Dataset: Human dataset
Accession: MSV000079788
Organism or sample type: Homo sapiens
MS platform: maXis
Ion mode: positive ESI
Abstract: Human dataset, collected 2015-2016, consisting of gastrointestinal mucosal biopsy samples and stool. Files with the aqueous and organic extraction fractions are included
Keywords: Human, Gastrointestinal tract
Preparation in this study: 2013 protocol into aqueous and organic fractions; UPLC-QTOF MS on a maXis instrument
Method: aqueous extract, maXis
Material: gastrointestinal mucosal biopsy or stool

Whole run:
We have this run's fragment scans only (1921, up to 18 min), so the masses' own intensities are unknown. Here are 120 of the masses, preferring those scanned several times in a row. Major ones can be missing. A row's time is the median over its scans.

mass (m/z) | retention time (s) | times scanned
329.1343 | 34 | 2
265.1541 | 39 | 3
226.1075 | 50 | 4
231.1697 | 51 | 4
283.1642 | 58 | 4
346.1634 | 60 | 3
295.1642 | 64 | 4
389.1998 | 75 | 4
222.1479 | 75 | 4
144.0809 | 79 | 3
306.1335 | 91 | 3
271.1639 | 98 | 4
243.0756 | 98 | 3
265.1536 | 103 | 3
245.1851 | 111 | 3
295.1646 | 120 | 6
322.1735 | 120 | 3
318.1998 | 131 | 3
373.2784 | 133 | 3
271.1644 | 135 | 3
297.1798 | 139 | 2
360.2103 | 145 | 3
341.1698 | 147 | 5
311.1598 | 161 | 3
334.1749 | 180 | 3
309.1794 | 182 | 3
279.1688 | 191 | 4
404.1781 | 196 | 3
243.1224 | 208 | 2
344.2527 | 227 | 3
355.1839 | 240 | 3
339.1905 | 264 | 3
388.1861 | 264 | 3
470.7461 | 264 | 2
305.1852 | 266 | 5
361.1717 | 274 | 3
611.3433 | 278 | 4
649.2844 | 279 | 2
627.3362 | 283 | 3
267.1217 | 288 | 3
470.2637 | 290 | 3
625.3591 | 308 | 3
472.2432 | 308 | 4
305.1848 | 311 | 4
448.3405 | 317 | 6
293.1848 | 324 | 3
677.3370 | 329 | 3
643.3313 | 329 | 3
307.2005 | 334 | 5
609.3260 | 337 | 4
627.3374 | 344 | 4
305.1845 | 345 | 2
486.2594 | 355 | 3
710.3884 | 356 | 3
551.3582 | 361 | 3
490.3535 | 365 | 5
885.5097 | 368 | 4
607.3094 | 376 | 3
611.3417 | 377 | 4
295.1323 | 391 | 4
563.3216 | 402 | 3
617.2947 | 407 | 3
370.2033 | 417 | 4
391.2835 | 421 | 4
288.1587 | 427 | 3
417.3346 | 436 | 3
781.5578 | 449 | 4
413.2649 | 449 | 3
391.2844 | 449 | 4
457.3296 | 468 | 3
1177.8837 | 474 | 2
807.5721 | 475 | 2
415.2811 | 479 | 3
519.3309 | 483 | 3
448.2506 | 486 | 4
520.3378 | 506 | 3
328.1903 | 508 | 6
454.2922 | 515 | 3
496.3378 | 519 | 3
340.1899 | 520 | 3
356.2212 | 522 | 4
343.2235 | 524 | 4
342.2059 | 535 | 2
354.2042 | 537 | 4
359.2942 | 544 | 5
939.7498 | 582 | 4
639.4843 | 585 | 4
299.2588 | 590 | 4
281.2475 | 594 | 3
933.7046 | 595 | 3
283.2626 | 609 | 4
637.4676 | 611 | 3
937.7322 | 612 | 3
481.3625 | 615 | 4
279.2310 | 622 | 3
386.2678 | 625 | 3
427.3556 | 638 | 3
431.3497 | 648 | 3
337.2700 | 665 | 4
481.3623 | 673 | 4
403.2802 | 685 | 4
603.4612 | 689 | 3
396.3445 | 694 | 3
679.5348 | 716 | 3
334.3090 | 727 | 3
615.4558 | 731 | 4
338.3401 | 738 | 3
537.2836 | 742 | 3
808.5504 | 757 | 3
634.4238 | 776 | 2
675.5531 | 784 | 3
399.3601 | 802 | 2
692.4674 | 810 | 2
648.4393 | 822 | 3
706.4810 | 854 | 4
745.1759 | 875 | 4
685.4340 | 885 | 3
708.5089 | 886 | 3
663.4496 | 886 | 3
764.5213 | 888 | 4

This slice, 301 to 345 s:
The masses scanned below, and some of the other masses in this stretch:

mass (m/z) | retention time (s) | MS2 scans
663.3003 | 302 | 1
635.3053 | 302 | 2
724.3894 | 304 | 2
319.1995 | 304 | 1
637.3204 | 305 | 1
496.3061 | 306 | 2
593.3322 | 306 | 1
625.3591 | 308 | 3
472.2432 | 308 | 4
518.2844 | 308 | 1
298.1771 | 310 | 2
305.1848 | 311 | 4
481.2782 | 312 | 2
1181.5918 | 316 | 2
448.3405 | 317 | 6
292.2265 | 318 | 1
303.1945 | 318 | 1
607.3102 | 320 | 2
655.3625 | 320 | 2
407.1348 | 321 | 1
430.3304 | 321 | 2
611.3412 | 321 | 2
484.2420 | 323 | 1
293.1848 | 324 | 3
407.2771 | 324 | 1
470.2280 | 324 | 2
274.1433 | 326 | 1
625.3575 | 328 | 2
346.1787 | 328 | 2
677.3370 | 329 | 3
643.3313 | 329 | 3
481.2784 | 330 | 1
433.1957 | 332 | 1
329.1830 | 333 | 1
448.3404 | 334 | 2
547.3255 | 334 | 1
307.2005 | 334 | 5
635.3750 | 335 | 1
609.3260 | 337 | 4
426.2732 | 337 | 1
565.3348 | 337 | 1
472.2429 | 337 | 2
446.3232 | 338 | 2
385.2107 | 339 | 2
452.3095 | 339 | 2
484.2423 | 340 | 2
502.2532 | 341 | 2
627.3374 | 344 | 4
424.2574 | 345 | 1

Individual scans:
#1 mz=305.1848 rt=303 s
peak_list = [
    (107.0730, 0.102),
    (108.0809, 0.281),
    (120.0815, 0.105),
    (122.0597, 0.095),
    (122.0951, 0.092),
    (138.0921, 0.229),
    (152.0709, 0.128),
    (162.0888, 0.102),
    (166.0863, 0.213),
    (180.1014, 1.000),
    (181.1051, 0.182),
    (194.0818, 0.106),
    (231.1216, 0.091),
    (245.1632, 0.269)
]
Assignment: Tentative composition C17H25N2O3+.
Peak assignments:
- 107.0730 = C7H9N+•
- 108.0809 = C7H10N+ loss of C10H15NO3
- 120.0815 = C8H10N+ loss of C9H15NO3
- 122.0597 = C7H8NO+ loss of C10H17NO2
- 138.0921 = C8H12NO+ loss of C9H13NO2
- 152.0709 = C8H10NO2+ loss of C9H15NO
- 166.0863 = C9H12NO2+ loss of C8H13NO
- 180.1014 = C10H14NO2+ loss of C7H11NO
- 194.0818 = C10H12NO3+ loss of C7H13N

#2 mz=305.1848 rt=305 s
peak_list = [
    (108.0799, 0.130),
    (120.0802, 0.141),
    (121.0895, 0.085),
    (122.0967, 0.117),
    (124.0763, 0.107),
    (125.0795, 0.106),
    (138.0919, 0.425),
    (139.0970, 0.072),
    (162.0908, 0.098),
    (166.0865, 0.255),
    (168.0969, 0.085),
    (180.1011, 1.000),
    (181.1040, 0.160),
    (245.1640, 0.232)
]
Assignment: Tentative composition C17H25N2O3+.
Peak assignments:
- 108.0799 = C7H10N+ loss of C10H15NO3
- 120.0802 = C8H10N+ loss of C9H15NO3
- 122.0967 = C8H12N+ loss of C9H13NO3
- 124.0763 = C7H10NO+ loss of C10H15NO2
- 138.0919 = C8H12NO+ loss of C9H13NO2
- 162.0908 = C10H12NO+ loss of C7H13NO2
- 166.0865 = C9H12NO2+ loss of C8H13NO
- 180.1011 = C10H14NO2+ loss of C7H11NO
- 245.1640 = C15H21N2O+ loss of C2H4O2

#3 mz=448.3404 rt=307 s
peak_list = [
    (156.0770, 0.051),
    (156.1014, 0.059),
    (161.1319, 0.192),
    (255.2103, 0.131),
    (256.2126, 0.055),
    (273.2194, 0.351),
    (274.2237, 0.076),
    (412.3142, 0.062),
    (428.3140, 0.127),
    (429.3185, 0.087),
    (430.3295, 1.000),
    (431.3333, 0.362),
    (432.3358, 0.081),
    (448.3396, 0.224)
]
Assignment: Ion formula C27H46NO4+; adduct and structure open.
Peak assignments:
- 156.1014 = C8H14NO2+
- 161.1319 = C12H17+
- 255.2103 = C19H27+ loss of C8H19NO4
- 430.3295 = C27H44NO3+ loss of H2O
- 448.3396 = C27H46NO4+ precursor

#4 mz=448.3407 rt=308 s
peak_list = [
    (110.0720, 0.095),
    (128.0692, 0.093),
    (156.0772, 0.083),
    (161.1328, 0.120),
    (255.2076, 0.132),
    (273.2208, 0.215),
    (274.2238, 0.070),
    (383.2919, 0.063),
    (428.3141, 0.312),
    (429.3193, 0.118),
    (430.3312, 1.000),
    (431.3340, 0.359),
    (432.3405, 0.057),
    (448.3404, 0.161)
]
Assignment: Ion formula C27H46NO4+; adduct and structure open. This scan alone may not settle the call.
Peak assignments:
- 161.1328 = C12H17+
- 273.2208 = C19H29O+ loss of C8H17NO3
- 430.3312 = C27H44NO3+ loss of H2O
- 448.3404 = C27H46NO4+ precursor

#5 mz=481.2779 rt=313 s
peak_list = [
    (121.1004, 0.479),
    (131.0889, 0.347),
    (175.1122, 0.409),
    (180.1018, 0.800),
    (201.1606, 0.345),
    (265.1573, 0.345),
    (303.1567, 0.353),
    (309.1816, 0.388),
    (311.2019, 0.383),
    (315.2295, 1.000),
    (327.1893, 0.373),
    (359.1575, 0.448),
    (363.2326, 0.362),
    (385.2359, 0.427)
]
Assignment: Tentative composition C26H41O8+. This scan alone may not settle the call.

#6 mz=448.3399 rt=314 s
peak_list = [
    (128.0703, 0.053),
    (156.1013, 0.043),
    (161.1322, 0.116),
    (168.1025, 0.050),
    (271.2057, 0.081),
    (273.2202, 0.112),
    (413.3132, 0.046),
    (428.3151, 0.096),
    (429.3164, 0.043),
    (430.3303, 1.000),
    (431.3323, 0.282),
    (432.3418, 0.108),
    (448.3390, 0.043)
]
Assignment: Ion formula C27H46NO4+; adduct and structure open.
Peak assignments:
- 128.0703 = C6H10NO2+
- 156.1013 = C8H14NO2+
- 161.1322 = C12H17+
- 168.1025 = C9H14NO2+
- 271.2057 = C19H27O+ loss of C8H19NO3
- 273.2202 = C19H29O+ loss of C8H17NO3
- 430.3303 = C27H44NO3+ loss of H2O
- 448.3390 = C27H46NO4+ precursor

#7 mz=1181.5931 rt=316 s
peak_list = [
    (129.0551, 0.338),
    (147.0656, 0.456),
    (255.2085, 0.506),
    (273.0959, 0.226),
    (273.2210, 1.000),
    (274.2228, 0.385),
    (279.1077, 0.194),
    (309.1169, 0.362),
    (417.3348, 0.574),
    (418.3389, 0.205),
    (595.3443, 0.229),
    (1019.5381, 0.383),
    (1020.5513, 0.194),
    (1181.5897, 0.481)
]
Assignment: Ion formula C56H93O26+; adduct and structure open. Class: Steroids and steroid derivatives.
Peak assignments:
- 129.0551 = C6H9O3+
- 147.0656 = C6H11O4+
- 273.0959 = C12H17O7+
- 273.2210 = C19H29O+
- 279.1077 = C11H19O8+
- 309.1169 = C12H21O9+
- 417.3348 = C27H45O3+
- 1019.5381 = C50H83O21+ loss of C6H10O5
- 1181.5897 = C56H93O26+ precursor

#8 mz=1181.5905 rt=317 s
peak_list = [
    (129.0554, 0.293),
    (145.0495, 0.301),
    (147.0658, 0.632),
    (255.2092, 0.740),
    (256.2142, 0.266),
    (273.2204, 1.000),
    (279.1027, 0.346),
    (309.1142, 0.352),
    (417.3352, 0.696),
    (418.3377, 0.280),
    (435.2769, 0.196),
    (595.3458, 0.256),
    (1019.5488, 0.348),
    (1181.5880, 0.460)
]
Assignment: Ion formula C56H93O26+; adduct and structure open. Class: Steroids and steroid derivatives.
Peak assignments:
- 129.0554 = C6H9O3+
- 145.0495 = C6H9O4+
- 147.0658 = C6H11O4+
- 255.2092 = C19H27+
- 273.2204 = C19H29O+
- 279.1027 = C18H15O3+
- 417.3352 = C27H45O3+
- 1181.5880 = C56H93O26+ precursor

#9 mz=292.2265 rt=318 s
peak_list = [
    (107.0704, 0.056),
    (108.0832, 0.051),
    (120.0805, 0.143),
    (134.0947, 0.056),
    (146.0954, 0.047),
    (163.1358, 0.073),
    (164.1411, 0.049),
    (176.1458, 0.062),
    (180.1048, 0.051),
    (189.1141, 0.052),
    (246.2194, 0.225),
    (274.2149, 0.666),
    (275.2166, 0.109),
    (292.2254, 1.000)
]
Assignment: Ion formula C18H30NO2+; adduct and structure open. This scan alone may not settle the call.
Peak assignments:
- 120.0805 = C8H10N+ loss of C10H20O2
- 146.0954 = C10H12N+ loss of C8H18O2
- 163.1358 = C11H17N+•
- 274.2149 = C18H28NO+ loss of H2O
- 292.2254 = C18H30NO2+ precursor

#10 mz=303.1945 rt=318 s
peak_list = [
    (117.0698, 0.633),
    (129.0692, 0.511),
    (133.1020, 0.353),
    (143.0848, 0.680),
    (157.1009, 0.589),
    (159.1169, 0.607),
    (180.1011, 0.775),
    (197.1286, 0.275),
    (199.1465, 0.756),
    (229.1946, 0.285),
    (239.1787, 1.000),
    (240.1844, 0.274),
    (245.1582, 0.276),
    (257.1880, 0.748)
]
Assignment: Tentative composition C19H27O3+. Another ion of the same compound would help confirm this.

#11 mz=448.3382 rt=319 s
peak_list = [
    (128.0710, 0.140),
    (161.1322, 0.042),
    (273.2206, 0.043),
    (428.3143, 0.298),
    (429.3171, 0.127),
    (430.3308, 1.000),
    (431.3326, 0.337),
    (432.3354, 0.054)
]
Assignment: Ion formula C27H46NO4+; adduct and structure open.
Peak assignments:
- 128.0710 = C6H10NO2+
- 161.1322 = C12H17+
- 273.2206 = C19H29O+ loss of C8H17NO3
- 430.3308 = C27H44NO3+ loss of H2O

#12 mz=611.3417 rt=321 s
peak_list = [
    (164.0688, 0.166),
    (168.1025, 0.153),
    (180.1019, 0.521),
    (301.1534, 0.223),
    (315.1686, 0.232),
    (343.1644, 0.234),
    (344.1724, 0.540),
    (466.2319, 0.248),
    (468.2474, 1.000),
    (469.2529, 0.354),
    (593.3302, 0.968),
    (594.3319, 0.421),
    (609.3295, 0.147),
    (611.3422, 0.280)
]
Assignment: Ion C33H47N4O7+, likely [M+H]+ of C33H46N4O7; structure open.
Peak assignments:
- 168.1025 = C9H14NO2+
- 180.1019 = C10H14NO2+
- 301.1534 = C17H21N2O3+
- 315.1686 = C18H23N2O3+
- 343.1644 = C19H23N2O4+
- 344.1724 = C19H24N2O4+•
- 466.2319 = C26H32N3O5+ loss of C7H15NO2
- 468.2474 = C26H34N3O5+ loss of C7H13NO2
- 593.3302 = C33H45N4O6+ loss of H2O
- 611.3422 = C33H47N4O7+ precursor
Chance of each structure for C33H46N4O7 [M+H]+:
- CCC1C(C=C2NC(Cc3[nH]c(CC4NC(=O)C(C(C)O)=C4C)c(C)c3CCC(=O)O)=C(CCC(=O)O)C2C)NC(=O)C1C, p=6%
- CC=C1C(O)NC(Cc2[nH]c(C=c3[nH]c(=C(O)C4NC(=O)C(C)C4CC)c(C)c3CCC(=O)O)c(CCC(=O)O)c2C)C1C, p=6%
- not listed, p=88%

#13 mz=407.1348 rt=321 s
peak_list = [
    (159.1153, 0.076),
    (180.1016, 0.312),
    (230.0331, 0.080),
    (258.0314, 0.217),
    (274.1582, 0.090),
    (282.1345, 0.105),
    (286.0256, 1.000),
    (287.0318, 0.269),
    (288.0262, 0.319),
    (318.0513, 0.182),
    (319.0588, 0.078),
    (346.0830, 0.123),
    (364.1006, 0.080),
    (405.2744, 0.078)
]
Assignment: Ion formula C20H24ClN2O5+; adduct and structure open. Some main peaks are unassigned, so the spectrum may be mixed.

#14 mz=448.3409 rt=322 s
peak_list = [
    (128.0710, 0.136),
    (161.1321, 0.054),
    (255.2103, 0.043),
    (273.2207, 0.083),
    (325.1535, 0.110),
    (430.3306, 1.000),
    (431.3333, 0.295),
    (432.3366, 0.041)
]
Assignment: Ion formula C27H46NO4+; adduct and structure open.
Peak assignments:
- 128.0710 = C6H10NO2+
- 161.1321 = C12H17+
- 255.2103 = C19H27+ loss of C8H19NO4
- 273.2207 = C19H29O+ loss of C8H17NO3
- 430.3306 = C27H44NO3+ loss of H2O

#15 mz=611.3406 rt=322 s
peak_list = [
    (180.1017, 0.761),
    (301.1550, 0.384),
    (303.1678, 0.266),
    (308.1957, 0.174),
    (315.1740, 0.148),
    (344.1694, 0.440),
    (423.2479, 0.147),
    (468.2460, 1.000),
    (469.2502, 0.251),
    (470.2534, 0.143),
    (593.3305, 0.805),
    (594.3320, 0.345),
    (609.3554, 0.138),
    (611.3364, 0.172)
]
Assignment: Ion C33H47N4O7+, likely [M+H]+ of C33H46N4O7; structure open. This scan alone may not settle the call.
Peak assignments:
- 180.1017 = C10H14NO2+
- 301.1550 = C17H21N2O3+
- 308.1957 = C16H26N3O3+
- 315.1740 = C23H23O+
- 344.1694 = C16H26NO7+
- 423.2479 = C22H35N2O6+ loss of C11H12N2O
- 593.3305 = C33H45N4O6+ loss of H2O
- 611.3364 = C33H47N4O7+ precursor
Chance of each structure for C33H46N4O7 [M+H]+:
- CCC1C(C=C2NC(Cc3[nH]c(CC4NC(=O)C(C(C)O)=C4C)c(C)c3CCC(=O)O)=C(CCC(=O)O)C2C)NC(=O)C1C, p=6%
- CC=C1C(O)NC(Cc2[nH]c(C=c3[nH]c(=C(O)C4NC(=O)C(C)C4CC)c(C)c3CCC(=O)O)c(CCC(=O)O)c2C)C1C, p=5%
- not listed, p=89%

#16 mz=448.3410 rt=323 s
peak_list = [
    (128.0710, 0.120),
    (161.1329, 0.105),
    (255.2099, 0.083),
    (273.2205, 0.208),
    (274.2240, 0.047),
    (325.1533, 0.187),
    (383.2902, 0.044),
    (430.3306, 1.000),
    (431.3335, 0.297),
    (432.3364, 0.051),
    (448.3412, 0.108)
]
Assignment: Ion formula C27H46NO4+; adduct and structure open.
Peak assignments:
- 128.0710 = C6H10NO2+
- 161.1329 = C12H17+
- 255.2099 = C19H27+ loss of C8H19NO4
- 273.2205 = C19H29O+ loss of C8H17NO3
- 430.3306 = C27H44NO3+ loss of H2O
- 448.3412 = C27H46NO4+ precursor

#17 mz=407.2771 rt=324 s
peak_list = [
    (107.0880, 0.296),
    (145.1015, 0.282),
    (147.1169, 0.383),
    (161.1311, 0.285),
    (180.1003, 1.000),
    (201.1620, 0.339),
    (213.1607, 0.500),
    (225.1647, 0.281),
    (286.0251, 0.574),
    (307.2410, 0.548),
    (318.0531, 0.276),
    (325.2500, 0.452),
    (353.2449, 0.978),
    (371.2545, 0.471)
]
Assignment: Ion formula C24H39O5+; adduct and structure open.

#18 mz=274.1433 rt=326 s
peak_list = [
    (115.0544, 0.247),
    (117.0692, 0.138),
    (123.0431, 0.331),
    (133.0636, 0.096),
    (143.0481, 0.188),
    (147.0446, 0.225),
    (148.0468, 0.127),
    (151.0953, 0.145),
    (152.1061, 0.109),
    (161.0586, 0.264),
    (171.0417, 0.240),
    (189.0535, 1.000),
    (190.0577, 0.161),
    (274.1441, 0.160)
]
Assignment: Likely Piperlonguminine, CC(C)CNC(=O)C=CC=Cc1ccc2c(c1)OCO2 or a close isomer (C16H19NO3, [M+H]+). This scan alone may not settle the call.
Peak assignments:
- 115.0544 = C9H7+ loss of C7H13NO3
- 117.0692 = C9H9+ loss of C7H11NO3
- 123.0431 = C7H7O2+ loss of C9H13NO
- 143.0481 = C10H7O+ loss of C6H13NO2
- 147.0446 = C9H7O2+ loss of C7H13NO
- 152.1061 = C9H14NO+ loss of C7H6O2
- 189.0535 = C11H9O3+ loss of C5H11N
Chance of each structure for C16H19NO3 [M+H]+:
- Piperlonguminine, CC(C)CNC(=O)C=CC=Cc1ccc2c(c1)OCO2, p=47%
- 5-(1,3-benzodioxol-5-yl)-N-butan-2-ylpenta-2,4-dienamide, CCC(C)NC(=O)C=CC=Cc1ccc2c(c1)OCO2, p=4%
- not listed, p=49%

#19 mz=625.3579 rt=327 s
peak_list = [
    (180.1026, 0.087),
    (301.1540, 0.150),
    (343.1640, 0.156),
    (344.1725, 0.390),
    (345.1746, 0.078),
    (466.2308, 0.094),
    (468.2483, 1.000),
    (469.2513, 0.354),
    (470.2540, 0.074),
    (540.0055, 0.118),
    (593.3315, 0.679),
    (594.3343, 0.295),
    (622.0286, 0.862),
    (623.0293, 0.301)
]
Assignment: Ion C34H49N4O7+, likely [M+H]+ of C34H48N4O7; structure open. Class: Tetrapyrroles and derivatives.
Peak assignments:
- 180.1026 = C10H14NO2+
- 301.1540 = C17H21N2O3+
- 343.1640 = C19H23N2O4+
- 344.1725 = C19H24N2O4+•
- 466.2308 = C26H32N3O5+ loss of C8H17NO2
- 468.2483 = C26H34N3O5+ loss of C8H15NO2
- 593.3315 = C33H45N4O6+ loss of CH4O

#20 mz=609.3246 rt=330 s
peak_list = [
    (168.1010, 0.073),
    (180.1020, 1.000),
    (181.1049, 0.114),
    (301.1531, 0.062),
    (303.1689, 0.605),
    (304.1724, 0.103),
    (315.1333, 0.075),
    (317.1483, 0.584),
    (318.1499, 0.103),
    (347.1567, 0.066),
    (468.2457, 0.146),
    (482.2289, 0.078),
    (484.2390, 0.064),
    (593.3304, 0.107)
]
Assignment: Ion C33H45N4O7+, likely [M+H]+ of C33H44N4O7; structure open.
Peak assignments:
- 168.1010 = C9H14NO2+
- 180.1020 = C10H14NO2+
- 301.1531 = C17H21N2O3+
- 303.1689 = C17H23N2O3+
- 315.1333 = C17H19N2O4+
- 317.1483 = C17H21N2O4+
- 347.1567 = C13H23N4O7+
- 482.2289 = C26H32N3O6+ loss of C7H13NO

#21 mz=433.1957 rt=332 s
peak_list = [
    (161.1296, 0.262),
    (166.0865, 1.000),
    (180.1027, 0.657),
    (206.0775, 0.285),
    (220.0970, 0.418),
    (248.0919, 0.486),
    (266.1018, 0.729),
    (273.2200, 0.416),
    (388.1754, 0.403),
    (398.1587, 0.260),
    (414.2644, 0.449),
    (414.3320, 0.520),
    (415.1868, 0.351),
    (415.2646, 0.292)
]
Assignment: Tentative composition C22H29N2O7+.
Peak assignments:
- 166.0865 = C9H12NO2+
- 180.1027 = C10H14NO2+
- 220.0970 = C12H14NO3+
- 248.0919 = C13H14NO4+ loss of C9H15NO3
- 266.1018 = C13H16NO5+ loss of C9H13NO2
- 273.2200 = C19H29O+ loss of C3N2O6
- 388.1754 = C21H26NO6+ loss of CH3NO
- 398.1587 = C22H24NO6+ loss of H2O + NH3
- 415.1868 = C22H27N2O6+ loss of H2O

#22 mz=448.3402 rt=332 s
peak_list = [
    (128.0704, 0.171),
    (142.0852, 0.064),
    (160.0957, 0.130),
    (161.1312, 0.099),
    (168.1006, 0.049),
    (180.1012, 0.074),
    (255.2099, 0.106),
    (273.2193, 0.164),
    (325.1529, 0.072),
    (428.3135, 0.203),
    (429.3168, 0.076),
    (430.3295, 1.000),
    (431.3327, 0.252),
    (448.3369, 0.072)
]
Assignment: Ion formula C27H46NO4+; adduct and structure open. Class: Steroids and steroid derivatives.
Peak assignments:
- 128.0704 = C6H10NO2+
- 180.1012 = C10H14NO2+
- 255.2099 = C19H27+ loss of C8H19NO4
- 430.3295 = C27H44NO3+ loss of H2O
- 448.3369 = C27H46NO4+ precursor

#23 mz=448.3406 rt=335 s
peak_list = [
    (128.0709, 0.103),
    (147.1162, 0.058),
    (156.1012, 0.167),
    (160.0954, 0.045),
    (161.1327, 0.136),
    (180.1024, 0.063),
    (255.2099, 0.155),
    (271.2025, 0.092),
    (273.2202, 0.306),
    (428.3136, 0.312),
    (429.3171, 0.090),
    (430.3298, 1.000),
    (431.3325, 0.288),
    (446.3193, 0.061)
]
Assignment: Ion formula C27H46NO4+; adduct and structure open.
Peak assignments:
- 128.0709 = C6H10NO2+
- 147.1162 = C11H15+
- 156.1012 = C8H14NO2+
- 161.1327 = C12H17+
- 180.1024 = C10H14NO2+
- 255.2099 = C19H27+ loss of C8H19NO4
- 273.2202 = C19H29O+ loss of C8H17NO3
- 430.3298 = C27H44NO3+ loss of H2O

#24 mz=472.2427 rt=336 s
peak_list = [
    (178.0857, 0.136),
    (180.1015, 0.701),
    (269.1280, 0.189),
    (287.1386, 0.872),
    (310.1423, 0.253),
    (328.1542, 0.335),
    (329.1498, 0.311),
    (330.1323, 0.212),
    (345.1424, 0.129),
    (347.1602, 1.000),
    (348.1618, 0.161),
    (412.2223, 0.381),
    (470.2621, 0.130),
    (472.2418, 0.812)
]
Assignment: Ion C25H34N3O6+, likely [M+H]+ of C25H33N3O6; structure open. This scan alone may not settle the call.
Peak assignments:
- 178.0857 = C10H12NO2+
- 180.1015 = C10H14NO2+
- 269.1280 = C16H17N2O2+
- 287.1386 = C16H19N2O3+ loss of C9H15NO3
- 310.1423 = C19H20NO3+ loss of C6H14N2O3
- 328.1542 = C19H22NO4+ loss of C6H12N2O2
- 329.1498 = C18H21N2O4+ loss of C7H13NO2
- 330.1323 = C18H20NO5+ loss of C7H14N2O
- 345.1424 = C18H21N2O5+ loss of C7H13NO
- 347.1602 = C18H23N2O5+ loss of C7H11NO
- 412.2223 = C23H30N3O4+ loss of C2H4O2
- 472.2418 = C25H34N3O6+ precursor

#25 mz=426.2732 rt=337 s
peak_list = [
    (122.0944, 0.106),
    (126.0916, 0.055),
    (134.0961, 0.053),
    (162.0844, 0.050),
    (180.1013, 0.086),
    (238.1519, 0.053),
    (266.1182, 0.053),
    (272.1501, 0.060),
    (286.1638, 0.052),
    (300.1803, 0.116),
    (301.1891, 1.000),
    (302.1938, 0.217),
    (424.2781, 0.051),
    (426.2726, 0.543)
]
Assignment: Small ions: 134.0961 C9H12N+, 126.0916 C7H12NO+. No formula scored well. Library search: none.

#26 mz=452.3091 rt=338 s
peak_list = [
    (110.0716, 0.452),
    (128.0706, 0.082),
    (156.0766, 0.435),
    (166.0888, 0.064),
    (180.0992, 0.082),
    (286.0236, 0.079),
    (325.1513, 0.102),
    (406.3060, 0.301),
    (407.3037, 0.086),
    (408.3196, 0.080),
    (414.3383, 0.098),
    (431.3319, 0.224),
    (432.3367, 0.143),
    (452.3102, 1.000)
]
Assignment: Ion C24H42N3O5+, likely [M+H]+ of C24H41N3O5; structure open. This scan alone may not settle the call.
Peak assignments:
- 110.0716 = C5H8N3+
- 128.0706 = C6H10NO2+
- 156.0766 = C6H10N3O2+
- 406.3060 = C23H40N3O3+ loss of CH2O2
- 408.3196 = C23H42N3O3+ loss of CO2
- 452.3102 = C24H42N3O5+ precursor

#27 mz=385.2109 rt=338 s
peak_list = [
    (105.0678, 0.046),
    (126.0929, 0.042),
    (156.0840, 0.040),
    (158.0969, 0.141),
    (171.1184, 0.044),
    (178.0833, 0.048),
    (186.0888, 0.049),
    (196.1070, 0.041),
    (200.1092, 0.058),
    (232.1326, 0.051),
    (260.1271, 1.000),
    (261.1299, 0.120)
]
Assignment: Ion formula C22H29N2O4+; adduct and structure open.
Peak assignments:
- 158.0969 = C11H12N+
- 232.1326 = C14H18NO2+ loss of C8H11NO2
- 260.1271 = C15H18NO3+ loss of C7H11NO

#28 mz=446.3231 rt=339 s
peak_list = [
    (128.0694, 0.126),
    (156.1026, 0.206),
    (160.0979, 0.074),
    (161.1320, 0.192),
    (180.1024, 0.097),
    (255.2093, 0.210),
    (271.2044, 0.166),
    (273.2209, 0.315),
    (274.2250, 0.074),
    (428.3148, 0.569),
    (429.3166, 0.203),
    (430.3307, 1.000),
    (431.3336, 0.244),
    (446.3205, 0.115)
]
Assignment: Ion formula C27H44NO4+; adduct and structure open. Class: Steroids and steroid derivatives.
Peak assignments:
- 156.1026 = C8H14NO2+
- 161.1320 = C12H17+
- 180.1024 = C10H14NO2+
- 255.2093 = C19H27+ loss of C8H17NO4
- 271.2044 = C19H27O+ loss of C8H17NO3
- 273.2209 = C19H29O+ loss of C8H15NO3
- 428.3148 = C27H42NO3+ loss of H2O

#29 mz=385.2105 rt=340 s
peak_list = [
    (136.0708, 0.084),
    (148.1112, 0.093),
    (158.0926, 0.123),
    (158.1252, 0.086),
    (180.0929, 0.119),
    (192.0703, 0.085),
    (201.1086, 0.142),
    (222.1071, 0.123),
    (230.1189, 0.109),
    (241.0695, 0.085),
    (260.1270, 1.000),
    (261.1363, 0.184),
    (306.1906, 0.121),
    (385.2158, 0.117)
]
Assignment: Tentative composition C22H29N2O4+.
Peak assignments:
- 148.1112 = C10H14N+
- 180.0929 = C14H12+•
- 230.1189 = C14H16NO2+ loss of C8H13NO2
- 260.1270 = C15H18NO3+ loss of C7H11NO
- 261.1363 = C15H19NO3+•
- 385.2158 = C22H29N2O4+ precursor

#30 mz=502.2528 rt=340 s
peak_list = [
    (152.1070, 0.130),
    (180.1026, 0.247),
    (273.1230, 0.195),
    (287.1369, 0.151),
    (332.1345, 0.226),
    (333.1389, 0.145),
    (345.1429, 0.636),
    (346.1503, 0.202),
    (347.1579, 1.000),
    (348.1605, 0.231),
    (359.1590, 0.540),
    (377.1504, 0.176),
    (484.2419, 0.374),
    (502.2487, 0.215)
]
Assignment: Ion C26H36N3O7+, likely [M+H]+ of C26H35N3O7; structure open. This scan alone may not settle the call.
Peak assignments:
- 152.1070 = C9H14NO+
- 180.1026 = C10H14NO2+
- 273.1230 = C15H17N2O3+
- 287.1369 = C13H21NO6+•
- 345.1429 = C18H21N2O5+ loss of C8H15NO2
- 346.1503 = C18H22N2O5+•
- 359.1590 = C19H23N2O5+ loss of C7H13NO2
- 484.2419 = C26H34N3O6+ loss of H2O
- 502.2487 = C26H36N3O7+ precursor

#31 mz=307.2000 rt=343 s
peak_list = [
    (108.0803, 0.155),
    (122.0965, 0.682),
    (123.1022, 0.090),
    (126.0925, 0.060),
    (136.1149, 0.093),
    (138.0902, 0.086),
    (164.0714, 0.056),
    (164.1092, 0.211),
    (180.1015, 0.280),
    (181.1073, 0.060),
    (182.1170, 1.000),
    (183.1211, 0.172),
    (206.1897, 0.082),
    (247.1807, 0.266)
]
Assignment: Tentative composition C17H27N2O3+.
Peak assignments:
- 108.0803 = C7H10N+ loss of C10H17NO3
- 122.0965 = C8H12N+ loss of C9H15NO3
- 164.0714 = C9H10NO2+ loss of C8H17NO
- 180.1015 = C10H14NO2+ loss of C7H13NO
- 182.1170 = C10H16NO2+ loss of C7H11NO
- 206.1897 = C14H24N+ loss of C3H3NO3
- 247.1807 = C15H23N2O+ loss of C2H4O2

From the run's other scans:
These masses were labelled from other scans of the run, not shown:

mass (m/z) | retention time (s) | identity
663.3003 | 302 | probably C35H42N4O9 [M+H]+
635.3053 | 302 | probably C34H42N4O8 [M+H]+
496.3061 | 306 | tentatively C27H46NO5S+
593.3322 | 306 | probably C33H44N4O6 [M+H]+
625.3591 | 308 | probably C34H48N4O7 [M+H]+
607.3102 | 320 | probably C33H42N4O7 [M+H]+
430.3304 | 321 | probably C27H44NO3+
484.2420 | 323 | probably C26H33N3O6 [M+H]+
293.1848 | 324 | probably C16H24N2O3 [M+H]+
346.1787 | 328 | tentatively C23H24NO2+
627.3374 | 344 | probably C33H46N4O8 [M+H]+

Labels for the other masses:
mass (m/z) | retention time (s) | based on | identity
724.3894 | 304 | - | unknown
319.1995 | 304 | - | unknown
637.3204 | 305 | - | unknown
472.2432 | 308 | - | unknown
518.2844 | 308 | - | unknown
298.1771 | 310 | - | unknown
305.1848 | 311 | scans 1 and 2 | tentatively C17H25N2O3+
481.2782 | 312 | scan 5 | tentatively C26H41O8+
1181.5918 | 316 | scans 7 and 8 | C56H93O26+
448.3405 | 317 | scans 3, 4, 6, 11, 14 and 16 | C27H46NO4+
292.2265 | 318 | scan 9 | probably C18H30NO2+
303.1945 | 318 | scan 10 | tentatively C19H27O3+
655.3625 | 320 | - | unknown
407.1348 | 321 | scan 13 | probably C20H24ClN2O5+ (the spectrum may be mixed)
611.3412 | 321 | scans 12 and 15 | probably C33H46N4O7 [M+H]+
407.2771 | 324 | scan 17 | probably C24H39O5+
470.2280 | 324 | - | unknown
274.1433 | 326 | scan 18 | likely Piperlonguminine or an isomer, C16H19NO3 [M+H]+
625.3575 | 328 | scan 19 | probably C34H48N4O7 [M+H]+
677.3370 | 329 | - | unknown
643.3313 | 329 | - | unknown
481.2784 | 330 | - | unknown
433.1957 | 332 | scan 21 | tentatively C22H29N2O7+
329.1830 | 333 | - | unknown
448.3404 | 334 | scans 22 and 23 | C27H46NO4+
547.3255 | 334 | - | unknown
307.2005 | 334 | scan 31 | tentatively C17H27N2O3+
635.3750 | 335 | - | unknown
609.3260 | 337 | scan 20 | probably C33H44N4O7 [M+H]+
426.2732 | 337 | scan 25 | unknown
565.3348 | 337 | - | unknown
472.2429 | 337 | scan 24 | probably C25H33N3O6 [M+H]+
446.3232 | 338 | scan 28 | C27H44NO4+
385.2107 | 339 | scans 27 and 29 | C22H29N2O4+
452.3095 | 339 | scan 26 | probably C24H41N3O5 [M+H]+
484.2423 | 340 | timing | probably [M+H-H2O]+ of the molecule that gives 502.2532 (C26H35N3O7)
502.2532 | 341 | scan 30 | probably C26H35N3O7 [M+H]+
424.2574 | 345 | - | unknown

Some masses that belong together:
- At 341 s, 2 masses probably come from one molecule, C26H35N3O7: 502.2532 [M+H]+ and 484.2423 [M+H-H2O]+.